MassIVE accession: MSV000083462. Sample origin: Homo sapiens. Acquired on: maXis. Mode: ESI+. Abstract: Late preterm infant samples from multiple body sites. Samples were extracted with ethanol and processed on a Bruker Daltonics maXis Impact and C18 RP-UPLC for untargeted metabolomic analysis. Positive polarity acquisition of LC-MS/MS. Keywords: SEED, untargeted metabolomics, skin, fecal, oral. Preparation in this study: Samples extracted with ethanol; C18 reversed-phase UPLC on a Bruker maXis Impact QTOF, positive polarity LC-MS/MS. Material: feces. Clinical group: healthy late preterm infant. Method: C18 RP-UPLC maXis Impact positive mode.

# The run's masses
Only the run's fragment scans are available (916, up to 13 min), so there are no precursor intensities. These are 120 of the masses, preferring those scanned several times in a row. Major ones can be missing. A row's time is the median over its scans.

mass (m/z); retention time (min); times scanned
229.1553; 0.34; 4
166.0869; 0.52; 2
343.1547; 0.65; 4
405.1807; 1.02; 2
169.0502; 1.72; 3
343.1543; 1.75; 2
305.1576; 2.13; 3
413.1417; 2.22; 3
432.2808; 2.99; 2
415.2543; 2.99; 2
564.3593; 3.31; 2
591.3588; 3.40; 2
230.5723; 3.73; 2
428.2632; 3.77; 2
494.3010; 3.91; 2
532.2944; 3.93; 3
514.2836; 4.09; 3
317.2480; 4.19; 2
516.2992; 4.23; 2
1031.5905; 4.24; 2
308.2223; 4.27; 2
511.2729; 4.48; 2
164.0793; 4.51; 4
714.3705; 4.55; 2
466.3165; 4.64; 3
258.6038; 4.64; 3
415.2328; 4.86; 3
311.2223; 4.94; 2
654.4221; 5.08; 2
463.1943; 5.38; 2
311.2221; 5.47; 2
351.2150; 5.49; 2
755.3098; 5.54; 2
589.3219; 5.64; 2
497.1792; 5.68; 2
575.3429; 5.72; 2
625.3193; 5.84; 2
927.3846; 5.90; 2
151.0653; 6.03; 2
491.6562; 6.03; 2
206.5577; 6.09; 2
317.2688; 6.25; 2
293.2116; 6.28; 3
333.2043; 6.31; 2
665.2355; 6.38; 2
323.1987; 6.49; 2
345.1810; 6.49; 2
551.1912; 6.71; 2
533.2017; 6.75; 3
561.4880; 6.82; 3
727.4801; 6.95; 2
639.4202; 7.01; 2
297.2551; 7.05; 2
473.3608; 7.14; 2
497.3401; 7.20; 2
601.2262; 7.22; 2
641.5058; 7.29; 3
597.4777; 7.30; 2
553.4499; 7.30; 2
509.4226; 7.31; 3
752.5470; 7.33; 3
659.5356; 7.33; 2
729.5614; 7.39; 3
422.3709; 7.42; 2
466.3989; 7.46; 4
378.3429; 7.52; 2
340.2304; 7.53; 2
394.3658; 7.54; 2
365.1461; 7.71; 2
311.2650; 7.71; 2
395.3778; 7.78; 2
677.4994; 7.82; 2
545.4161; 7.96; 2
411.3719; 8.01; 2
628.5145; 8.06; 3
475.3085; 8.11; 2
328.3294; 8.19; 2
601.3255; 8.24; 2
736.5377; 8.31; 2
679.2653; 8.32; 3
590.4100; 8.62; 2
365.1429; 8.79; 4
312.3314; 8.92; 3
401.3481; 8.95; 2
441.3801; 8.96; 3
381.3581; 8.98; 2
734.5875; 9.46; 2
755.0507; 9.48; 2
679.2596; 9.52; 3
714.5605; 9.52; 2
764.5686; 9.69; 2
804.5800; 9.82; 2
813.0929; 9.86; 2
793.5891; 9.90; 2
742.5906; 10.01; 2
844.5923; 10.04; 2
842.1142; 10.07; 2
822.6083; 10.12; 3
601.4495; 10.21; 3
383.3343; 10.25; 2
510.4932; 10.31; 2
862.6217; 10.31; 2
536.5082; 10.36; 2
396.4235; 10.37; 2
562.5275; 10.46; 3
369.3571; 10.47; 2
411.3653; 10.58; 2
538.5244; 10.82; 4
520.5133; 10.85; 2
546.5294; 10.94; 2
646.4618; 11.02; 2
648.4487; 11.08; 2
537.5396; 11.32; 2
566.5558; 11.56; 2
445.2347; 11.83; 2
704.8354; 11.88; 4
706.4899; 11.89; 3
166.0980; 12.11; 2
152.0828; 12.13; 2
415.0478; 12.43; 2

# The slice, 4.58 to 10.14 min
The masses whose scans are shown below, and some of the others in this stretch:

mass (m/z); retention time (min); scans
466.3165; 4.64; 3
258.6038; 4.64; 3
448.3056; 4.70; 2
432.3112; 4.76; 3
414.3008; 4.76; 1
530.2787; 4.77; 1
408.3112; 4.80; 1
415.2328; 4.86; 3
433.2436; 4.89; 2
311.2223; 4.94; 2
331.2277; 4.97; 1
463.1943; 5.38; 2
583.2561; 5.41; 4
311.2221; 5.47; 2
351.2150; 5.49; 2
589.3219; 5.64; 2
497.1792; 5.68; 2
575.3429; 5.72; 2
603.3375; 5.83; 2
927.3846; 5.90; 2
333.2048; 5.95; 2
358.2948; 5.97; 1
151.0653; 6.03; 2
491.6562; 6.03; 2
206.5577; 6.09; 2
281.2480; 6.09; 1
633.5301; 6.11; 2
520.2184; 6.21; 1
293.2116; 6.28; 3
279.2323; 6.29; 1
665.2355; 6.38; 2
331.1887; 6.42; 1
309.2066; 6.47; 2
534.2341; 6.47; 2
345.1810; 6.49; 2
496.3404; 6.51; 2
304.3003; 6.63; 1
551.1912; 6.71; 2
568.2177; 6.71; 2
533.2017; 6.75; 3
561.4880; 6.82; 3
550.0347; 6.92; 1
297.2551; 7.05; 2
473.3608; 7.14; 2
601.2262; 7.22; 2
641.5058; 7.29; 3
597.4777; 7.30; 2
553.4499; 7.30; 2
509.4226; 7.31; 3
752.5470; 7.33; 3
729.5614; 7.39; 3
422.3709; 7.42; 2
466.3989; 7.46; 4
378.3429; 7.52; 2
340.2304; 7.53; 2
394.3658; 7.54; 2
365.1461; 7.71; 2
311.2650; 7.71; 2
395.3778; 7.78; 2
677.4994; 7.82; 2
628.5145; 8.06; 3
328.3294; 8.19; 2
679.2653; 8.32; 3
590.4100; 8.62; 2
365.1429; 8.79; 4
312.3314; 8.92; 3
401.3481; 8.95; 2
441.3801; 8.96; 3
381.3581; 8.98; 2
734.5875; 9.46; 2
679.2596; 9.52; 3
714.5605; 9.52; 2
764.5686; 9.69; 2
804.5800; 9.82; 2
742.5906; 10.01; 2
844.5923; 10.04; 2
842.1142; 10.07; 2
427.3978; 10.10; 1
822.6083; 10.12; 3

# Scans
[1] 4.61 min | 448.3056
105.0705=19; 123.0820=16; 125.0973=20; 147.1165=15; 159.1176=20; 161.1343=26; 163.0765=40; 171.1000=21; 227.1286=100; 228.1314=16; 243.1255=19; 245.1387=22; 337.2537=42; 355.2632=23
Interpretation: Likely formula C26H41NO5 ([M+H]+, ion C26H42NO5+).
Structure candidates for C26H41NO5 [M+H]+, most likely first: 7-oxo-glycolithocholate, CC(CCC(=O)NCC(=O)O)C1CCC2C3C(=O)CC4CC(O)CCC4(C)C3CCC12C 0.06 | CC(CCC(=O)NCC(=O)O)C1CCC2C3CC(=O)C4CC(O)CCC4(C)C3CCC12C (in silico) 0.05 | none of these 0.89
Assigned peaks: 105.0705: C8H9+ | 125.0973: C8H13O+ | 147.1165: C11H15+ | 159.1176: C12H15+ | 163.0765: C10H11O2+ | 227.1286: C12H19O4+ | 243.1255: C15H17NO2+• | 245.1387: C12H21O5+ | 337.2537: C24H33O+ | 355.2632: C24H35O2+

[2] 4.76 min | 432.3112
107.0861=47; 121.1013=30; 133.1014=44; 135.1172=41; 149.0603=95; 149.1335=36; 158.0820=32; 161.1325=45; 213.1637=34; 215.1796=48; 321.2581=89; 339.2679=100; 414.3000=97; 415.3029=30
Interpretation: Composition C26H42NO4+; not identified further.
Assigned peaks: 107.0861: C8H11+ | 121.1013: C9H13+ | 133.1014: C10H13+ | 135.1172: C10H15+ | 149.0603: C9H9O2+ | 149.1335: C11H17+ | 158.0820: C7H12NO3+ | 161.1325: C12H17+ | 213.1637: C16H21+ | 215.1796: C16H23+ | 321.2581: C24H33+ | 339.2679: C24H35O+ | 414.3000: C26H40NO3+

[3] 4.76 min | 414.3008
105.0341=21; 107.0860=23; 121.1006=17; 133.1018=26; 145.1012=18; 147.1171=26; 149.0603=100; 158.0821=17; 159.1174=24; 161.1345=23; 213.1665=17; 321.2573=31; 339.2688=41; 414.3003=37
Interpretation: Composition C26H40NO3+; not identified further.
Assigned peaks: 105.0341: C7H5O+ | 107.0860: C8H11+ | 133.1018: C10H13+ | 145.1012: C11H13+ | 147.1171: C11H15+ | 149.0603: C9H9O2+ | 158.0821: C7H12NO3+ | 159.1174: C12H15+ | 321.2573: C24H33+ | 339.2688: C24H35O+ | 414.3003: precursor

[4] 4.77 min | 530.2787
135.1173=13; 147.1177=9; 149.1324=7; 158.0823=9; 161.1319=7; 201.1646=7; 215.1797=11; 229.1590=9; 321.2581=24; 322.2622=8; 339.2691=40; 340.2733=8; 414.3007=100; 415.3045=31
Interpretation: Composition C26H44NO8S+; not identified further.
Assigned peaks: 135.1173: C10H15+ | 147.1177: C11H15+ | 149.1324: C11H17+ | 158.0823: C7H12NO3+ | 201.1646: C15H21+ | 215.1797: C16H23+ | 229.1590: C16H21O+ | 321.2581: C24H33+ | 339.2691: C24H35O+

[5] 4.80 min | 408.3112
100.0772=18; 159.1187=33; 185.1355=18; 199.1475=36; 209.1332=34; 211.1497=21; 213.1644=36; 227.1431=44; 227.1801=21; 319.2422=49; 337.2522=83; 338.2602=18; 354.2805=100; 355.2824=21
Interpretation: Likely formula C24H41NO4 ([M+H]+, ion C24H42NO4+). Likely class: Steroids and steroid derivatives.
Structure candidates for C24H41NO4 [M+H]+, most likely first: CC(CCC(N)=O)C1CCC2C3C(O)CC4CC(O)CCC4(C)C3CC(O)C12C 0.45 | CC(CCC(=O)O)C1CCC2C3C(O)CC4CC(N)CCC4(C)C3CC(O)C12C 0.05 | none of these 0.50
Assigned peaks: 209.1332: C16H17+ | 211.1497: C16H19+ | 213.1644: C16H21+ | 319.2422: C24H31+ | 337.2522: C24H33O+ | 338.2602: C24H34O+• | 354.2805: C24H36NO+

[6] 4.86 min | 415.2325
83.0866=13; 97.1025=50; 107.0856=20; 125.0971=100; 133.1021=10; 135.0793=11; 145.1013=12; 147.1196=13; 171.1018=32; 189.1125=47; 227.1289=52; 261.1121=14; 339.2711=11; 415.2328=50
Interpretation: Composition C21H35O8+; not identified further.
Assigned peaks: 83.0866: C6H11+ | 97.1025: C7H13+ | 107.0856: C8H11+ | 125.0971: C8H13O+ | 133.1021: C10H13+ | 145.1013: C11H13+ | 171.1018: C9H15O3+ | 189.1125: C9H17O4+ | 227.1289: C12H19O4+ | 415.2328: precursor

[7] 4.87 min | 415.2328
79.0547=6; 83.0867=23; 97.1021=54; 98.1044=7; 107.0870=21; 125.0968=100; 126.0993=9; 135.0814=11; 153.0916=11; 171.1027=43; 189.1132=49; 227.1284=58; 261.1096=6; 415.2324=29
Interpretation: Composition C21H35O8+; not identified further.
Assigned peaks: 79.0547: C6H7+ | 83.0867: C6H11+ | 97.1021: C7H13+ | 107.0870: C8H11+ | 125.0968: C8H13O+ | 135.0814: C9H11O+ | 153.0916: C9H13O2+ | 171.1027: C9H15O3+ | 189.1132: C9H17O4+ | 227.1284: C12H19O4+ | 415.2324: precursor

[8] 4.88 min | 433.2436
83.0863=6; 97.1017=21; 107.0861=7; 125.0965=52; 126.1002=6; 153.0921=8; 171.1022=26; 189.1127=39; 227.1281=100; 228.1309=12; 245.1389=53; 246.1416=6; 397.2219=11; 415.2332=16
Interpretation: Tentative composition C21H37O9+.
Assigned peaks: 83.0863: C6H11+ | 97.1017: C7H13+ | 107.0861: C8H11+ | 125.0965: C8H13O+ | 153.0921: C9H13O2+ | 171.1022: C9H15O3+ | 189.1127: C9H17O4+ | 227.1281: C12H19O4+ | 245.1389: C12H21O5+ | 397.2219: C21H33O7+ | 415.2332: C21H35O8+

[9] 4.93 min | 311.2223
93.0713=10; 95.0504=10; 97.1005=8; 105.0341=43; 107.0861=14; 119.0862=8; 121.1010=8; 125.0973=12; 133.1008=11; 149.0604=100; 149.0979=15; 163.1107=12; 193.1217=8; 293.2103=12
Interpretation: Composition C18H31O4+; not identified further.
Assigned peaks: 95.0504: C6H7O+ | 105.0341: C7H5O+ | 107.0861: C8H11+ | 119.0862: C9H11+ | 121.1010: C9H13+ | 125.0973: C8H13O+ | 133.1008: C10H13+ | 149.0604: C9H9O2+

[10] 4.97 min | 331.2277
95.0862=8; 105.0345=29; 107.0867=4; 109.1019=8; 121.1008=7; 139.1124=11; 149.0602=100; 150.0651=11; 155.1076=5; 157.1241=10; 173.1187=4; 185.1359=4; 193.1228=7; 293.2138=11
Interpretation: Composition C21H31O3+; not identified further.
Assigned peaks: 95.0862: C7H11+ | 105.0345: C7H5O+ | 107.0867: C8H11+ | 109.1019: C8H13+ | 121.1008: C9H13+ | 139.1124: C9H15O+ | 149.0602: C9H9O2+ | 155.1076: C9H15O2+ | 193.1228: C12H17O2+ | 293.2138: C18H29O3+

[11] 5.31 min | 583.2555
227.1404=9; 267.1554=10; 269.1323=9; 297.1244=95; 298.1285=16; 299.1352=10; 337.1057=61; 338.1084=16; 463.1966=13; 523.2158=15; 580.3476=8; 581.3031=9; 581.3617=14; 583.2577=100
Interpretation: Composition C33H35N4O6+; not identified further.
Assigned peaks: 227.1404: C11H19N2O3+ | 267.1554: C10H23N2O6+ | 269.1323: C21H17+ | 297.1244: C17H17N2O3+ | 299.1352: C12H19N4O5+ | 337.1057: C18H15N3O4+• | 583.2577: precursor

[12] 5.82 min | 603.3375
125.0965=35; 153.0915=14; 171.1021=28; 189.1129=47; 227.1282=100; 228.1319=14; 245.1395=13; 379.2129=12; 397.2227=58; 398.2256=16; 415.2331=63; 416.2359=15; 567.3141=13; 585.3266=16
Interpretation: Tentative composition C30H51O12+.
Assigned peaks: 125.0965: C8H13O+ | 153.0915: C9H13O2+ | 171.1021: C9H15O3+ | 189.1129: C9H17O4+ | 227.1282: C12H19O4+ | 245.1395: C12H21O5+ | 379.2129: C21H31O6+ | 397.2227: C21H33O7+ | 415.2331: C21H35O8+ | 585.3266: C30H49O11+

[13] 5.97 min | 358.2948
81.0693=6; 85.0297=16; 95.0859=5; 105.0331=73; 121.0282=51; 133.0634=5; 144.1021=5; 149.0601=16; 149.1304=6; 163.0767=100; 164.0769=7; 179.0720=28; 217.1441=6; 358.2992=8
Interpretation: Composition C20H40NO4+; not identified further.
Assigned peaks: 81.0693: C6H9+ | 85.0297: C4H5O2+ | 95.0859: C7H11+ | 105.0331: C7H5O+ | 121.0282: C7H5O2+ | 144.1021: C7H14NO2+ | 149.0601: C9H9O2+ | 163.0767: C10H11O2+ | 217.1441: C11H21O4+ | 358.2992: precursor

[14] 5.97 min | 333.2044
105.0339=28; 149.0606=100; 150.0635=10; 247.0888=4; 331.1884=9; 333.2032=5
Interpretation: Composition C18H30NaO4+; not identified further. This ion alone may not settle the call.
Assigned peaks: 105.0339: C7H5O+ | 149.0606: C9H9O2+ | 333.2032: precursor

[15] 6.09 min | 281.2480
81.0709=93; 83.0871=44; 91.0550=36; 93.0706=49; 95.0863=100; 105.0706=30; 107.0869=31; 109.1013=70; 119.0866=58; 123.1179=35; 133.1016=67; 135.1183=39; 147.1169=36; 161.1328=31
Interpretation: Composition C18H33O2+; not identified further. Likely class: Fatty Acyls. May be an in-source fragment.
Assigned peaks: 81.0709: C6H9+ | 91.0550: C7H7+ | 93.0706: C7H9+ | 95.0863: C7H11+ | 105.0706: C8H9+ | 107.0869: C8H11+ | 109.1013: C8H13+ | 119.0866: C9H11+ | 123.1179: C9H15+ | 133.1016: C10H13+ | 135.1183: C10H15+ | 147.1169: C11H15+

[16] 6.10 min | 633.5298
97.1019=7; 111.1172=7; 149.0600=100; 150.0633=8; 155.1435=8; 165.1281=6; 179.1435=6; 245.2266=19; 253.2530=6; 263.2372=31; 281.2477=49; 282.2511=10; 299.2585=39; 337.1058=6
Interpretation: Composition C36H73O8+; not identified further.
Assigned peaks: 97.1019: C7H13+ | 111.1172: C8H15+ | 149.0600: C9H9O2+ | 155.1435: C10H19O+ | 165.1281: C11H17O+ | 179.1435: C12H19O+ | 245.2266: C18H29+ | 253.2530: C17H33O+ | 263.2372: C18H31O+ | 281.2477: C18H33O2+ | 299.2585: C18H35O3+

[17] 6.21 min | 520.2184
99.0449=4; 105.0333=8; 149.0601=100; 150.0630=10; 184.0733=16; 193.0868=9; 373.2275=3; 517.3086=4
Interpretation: Likely formula C26H30O10 ([M+NH4]+, ion C26H34NO10+). Likely class: Benzene and substituted derivatives.
Structure candidates for C26H30O10 [M+NH4]+, most likely first: O=C(CCC(=O)OCCOCCOC(=O)c1ccccc1)OCCOCCOC(=O)c1ccccc1 (in silico) 0.23 | none of these 0.77
Assigned peaks: 105.0333: C7H5O+ | 149.0601: C9H9O2+ | 193.0868: C11H13O3+

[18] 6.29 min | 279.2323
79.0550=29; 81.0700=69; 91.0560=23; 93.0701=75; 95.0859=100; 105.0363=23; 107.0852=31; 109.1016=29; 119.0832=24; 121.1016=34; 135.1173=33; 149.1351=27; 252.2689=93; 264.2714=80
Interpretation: Composition C18H31O2+; not identified further. Likely class: Fatty Acyls.
Assigned peaks: 79.0550: C6H7+ | 81.0700: C6H9+ | 93.0701: C7H9+ | 95.0859: C7H11+ | 107.0852: C8H11+ | 109.1016: C8H13+ | 121.1016: C9H13+ | 135.1173: C10H15+

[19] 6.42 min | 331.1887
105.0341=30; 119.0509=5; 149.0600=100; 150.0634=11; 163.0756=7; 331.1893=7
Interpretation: [M+Na]+ of C18H28O4; best candidate, uncertain: 2-(2-heptoxyethoxy)ethyl benzoate, CCCCCCCOCCOCCOC(=O)c1ccccc1.
Structure candidates for C18H28O4 [M+Na]+, most likely first: 2-(2-heptoxyethoxy)ethyl benzoate, CCCCCCCOCCOCCOC(=O)c1ccccc1 0.58 | none of these 0.42
Assigned peaks: 105.0341: C7H5O+ | 149.0600: C9H9O2+ | 163.0756: C10H11O2+ | 331.1893: precursor

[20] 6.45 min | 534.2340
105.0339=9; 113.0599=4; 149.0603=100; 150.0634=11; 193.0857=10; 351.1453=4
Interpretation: Likely formula C27H32O10 ([M+NH4]+, ion C27H36NO10+).
Structure candidates for C27H32O10 [M+NH4]+, most likely first: O=C(CCCC(=O)OCCOCCOC(=O)c1ccccc1)OCCOCCOC(=O)c1ccccc1 (in silico) 0.20 | none of these 0.80
Assigned peaks: 105.0339: C7H5O+ | 149.0603: C9H9O2+ | 193.0857: C11H13O3+

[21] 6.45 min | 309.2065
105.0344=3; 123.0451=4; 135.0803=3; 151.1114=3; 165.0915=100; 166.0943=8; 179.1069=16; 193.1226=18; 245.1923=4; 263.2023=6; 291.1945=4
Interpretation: Appears at about the same time as scan 19, and together they fit one molecule, C18H28O4, as [M+Na]+ there and [M+H]+ here. So this ion is probably C18H29O4+.
Assigned peaks: 123.0451: C7H7O2+ | 165.0915: C10H13O2+ | 179.1069: C11H15O2+ | 193.1226: C12H17O2+ | 263.2023: C17H27O2+

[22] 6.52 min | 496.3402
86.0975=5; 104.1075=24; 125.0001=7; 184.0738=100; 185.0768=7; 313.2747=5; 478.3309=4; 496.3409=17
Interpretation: Lipid: LPC 16:0 (C24H50NO7P, [M+H]+).
Assigned peaks: 86.0975: C5H12N+ | 104.1075: C5H14NO+ | 125.0001: C2H6O4P+ | 184.0738: C5H15NO4P+ | 313.2747: C19H37O3+ | 478.3309: C24H49NO6P+ | 496.3409: precursor

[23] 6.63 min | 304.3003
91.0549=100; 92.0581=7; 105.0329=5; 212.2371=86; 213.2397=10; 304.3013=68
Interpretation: [M]+ of C21H38N: Benzododecinium, CCCCCCCCCCCC[N+](C)(C)Cc1ccccc1, or an isomer much like it.
Assigned peaks: 91.0549: C7H7+ | 212.2371: C14H30N+ | 304.3013: precursor

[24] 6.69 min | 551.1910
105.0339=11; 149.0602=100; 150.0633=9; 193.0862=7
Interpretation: Composition C30H31O10+; not identified further.
Assigned peaks: 105.0339: C7H5O+ | 149.0602: C9H9O2+ | 193.0862: C11H13O3+

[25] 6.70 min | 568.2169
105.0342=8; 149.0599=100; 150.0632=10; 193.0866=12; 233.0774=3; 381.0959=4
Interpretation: Likely formula C30H30O10 ([M+NH4]+, ion C30H34NO10+).
Structure candidates for C30H30O10 [M+NH4]+, most likely first: O=C(OCCOCCOC(=O)c1ccccc1C(=O)OCCOCCOC(=O)c1ccccc1)c1ccccc1 (in silico) 0.19 | none of these 0.81
Assigned peaks: 105.0342: C7H5O+ | 149.0599: C9H9O2+ | 193.0866: C11H13O3+

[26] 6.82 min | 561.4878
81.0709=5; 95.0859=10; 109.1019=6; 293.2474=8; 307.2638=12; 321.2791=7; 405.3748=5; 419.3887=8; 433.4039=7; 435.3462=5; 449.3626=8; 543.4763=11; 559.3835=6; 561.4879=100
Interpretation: Composition C36H65O4+; not identified further. Likely class: Fatty Acyls.
Assigned peaks: 81.0709: C6H9+ | 95.0859: C7H11+ | 109.1019: C8H13+ | 293.2474: C19H33O2+ | 307.2638: C20H35O2+ | 321.2791: C21H37O2+ | 405.3748: C27H49O2+ | 419.3887: C28H51O2+ | 433.4039: C29H53O2+ | 435.3462: C27H47O4+ | 449.3626: C28H49O4+ | 561.4879: precursor

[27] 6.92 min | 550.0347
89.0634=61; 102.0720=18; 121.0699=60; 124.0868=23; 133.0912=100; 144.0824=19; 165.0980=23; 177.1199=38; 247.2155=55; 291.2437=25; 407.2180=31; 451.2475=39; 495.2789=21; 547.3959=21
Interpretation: Small ions: 124.0868 C6H10N3+.

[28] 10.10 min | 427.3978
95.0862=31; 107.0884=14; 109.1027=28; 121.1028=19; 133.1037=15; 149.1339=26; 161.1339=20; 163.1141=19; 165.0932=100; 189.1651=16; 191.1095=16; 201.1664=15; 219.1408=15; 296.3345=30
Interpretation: Small ions: 161.1339 C12H17+, 149.1339 C11H17+, 95.0862 C7H11+.

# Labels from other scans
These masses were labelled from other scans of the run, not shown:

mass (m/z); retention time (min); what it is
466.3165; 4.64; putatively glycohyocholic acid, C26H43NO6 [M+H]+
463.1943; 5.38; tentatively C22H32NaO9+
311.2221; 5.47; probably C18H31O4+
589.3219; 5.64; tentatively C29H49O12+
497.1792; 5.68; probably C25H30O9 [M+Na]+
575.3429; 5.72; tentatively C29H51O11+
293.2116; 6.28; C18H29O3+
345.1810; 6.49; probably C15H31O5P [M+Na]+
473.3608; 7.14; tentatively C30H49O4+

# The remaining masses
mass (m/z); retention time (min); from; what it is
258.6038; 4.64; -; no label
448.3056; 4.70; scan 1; probably C26H41NO5 [M+H]+
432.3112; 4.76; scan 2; C26H42NO4+
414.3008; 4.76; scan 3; C26H40NO3+
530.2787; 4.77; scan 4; C26H44NO8S+
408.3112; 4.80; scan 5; probably C24H41NO4 [M+H]+
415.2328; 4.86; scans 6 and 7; C21H35O8+
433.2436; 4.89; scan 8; tentatively C21H37O9+
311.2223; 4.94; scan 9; C18H31O4+
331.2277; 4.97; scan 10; C21H31O3+
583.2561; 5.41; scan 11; C33H35N4O6+
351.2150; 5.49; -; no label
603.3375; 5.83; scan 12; tentatively C30H51O12+
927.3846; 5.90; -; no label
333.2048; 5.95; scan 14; probably C18H30NaO4+
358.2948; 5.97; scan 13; C20H40NO4+
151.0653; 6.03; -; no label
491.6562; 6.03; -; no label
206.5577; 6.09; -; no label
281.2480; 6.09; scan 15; C18H33O2+
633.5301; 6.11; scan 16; C36H73O8+
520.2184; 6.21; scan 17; probably C26H30O10 [M+NH4]+
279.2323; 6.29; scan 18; C18H31O2+
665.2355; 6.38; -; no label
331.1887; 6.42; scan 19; tentatively 2-(2-heptoxyethoxy)ethyl benzoate, C18H28O4 [M+Na]+, usually a lab contaminant
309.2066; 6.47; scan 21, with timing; probably [M+H]+ of the molecule that gives 331.1887 (tentatively 2-(2-heptoxyethoxy)ethyl benzoate), usually a lab contaminant
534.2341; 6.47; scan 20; probably C27H32O10 [M+NH4]+
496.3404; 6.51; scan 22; LPC 16:0, C24H50NO7P [M+H]+
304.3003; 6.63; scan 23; Benzododecinium or an isomer, C21H38N [M]+, usually a lab contaminant
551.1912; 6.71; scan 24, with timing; probably [M+H]+ of the molecule that gives 568.2177 (C30H30O10)
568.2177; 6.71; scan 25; probably C30H30O10 [M+NH4]+
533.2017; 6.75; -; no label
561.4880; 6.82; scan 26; C36H65O4+
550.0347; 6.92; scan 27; no label
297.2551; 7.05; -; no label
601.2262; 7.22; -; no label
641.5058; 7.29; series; probably an ethoxylated polymer, one of a series with steps of C2H4O
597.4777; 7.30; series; probably an ethoxylated polymer, one of a series with steps of C2H4O
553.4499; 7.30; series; probably an ethoxylated polymer, one of a series with steps of C2H4O
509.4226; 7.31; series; probably an ethoxylated polymer, one of a series with steps of C2H4O
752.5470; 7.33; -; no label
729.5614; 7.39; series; probably an ethoxylated polymer, one of a series with steps of C2H4O
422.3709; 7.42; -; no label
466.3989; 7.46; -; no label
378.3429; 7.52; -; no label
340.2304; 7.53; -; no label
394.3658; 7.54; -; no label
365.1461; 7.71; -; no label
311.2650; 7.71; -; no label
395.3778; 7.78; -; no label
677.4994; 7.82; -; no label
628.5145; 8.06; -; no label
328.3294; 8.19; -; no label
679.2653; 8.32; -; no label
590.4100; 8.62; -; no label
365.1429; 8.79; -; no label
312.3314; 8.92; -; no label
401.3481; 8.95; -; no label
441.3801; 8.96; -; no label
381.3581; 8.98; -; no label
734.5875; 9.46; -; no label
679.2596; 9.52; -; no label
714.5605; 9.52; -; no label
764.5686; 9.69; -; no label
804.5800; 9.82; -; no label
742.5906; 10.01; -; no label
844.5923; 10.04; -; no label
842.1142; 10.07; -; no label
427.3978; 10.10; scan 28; no label
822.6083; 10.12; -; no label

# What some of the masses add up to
- At 6.42 min, 2 masses probably come from one molecule, tentatively 2-(2-heptoxyethoxy)ethyl benzoate (C18H28O4), usually a lab contaminant: 331.1887 [M+Na]+ and 309.2066 [M+H]+.
- At 6.71 min, 2 masses probably come from one molecule, C30H30O10: 568.2177 [M+NH4]+ and 551.1912 [M+H]+.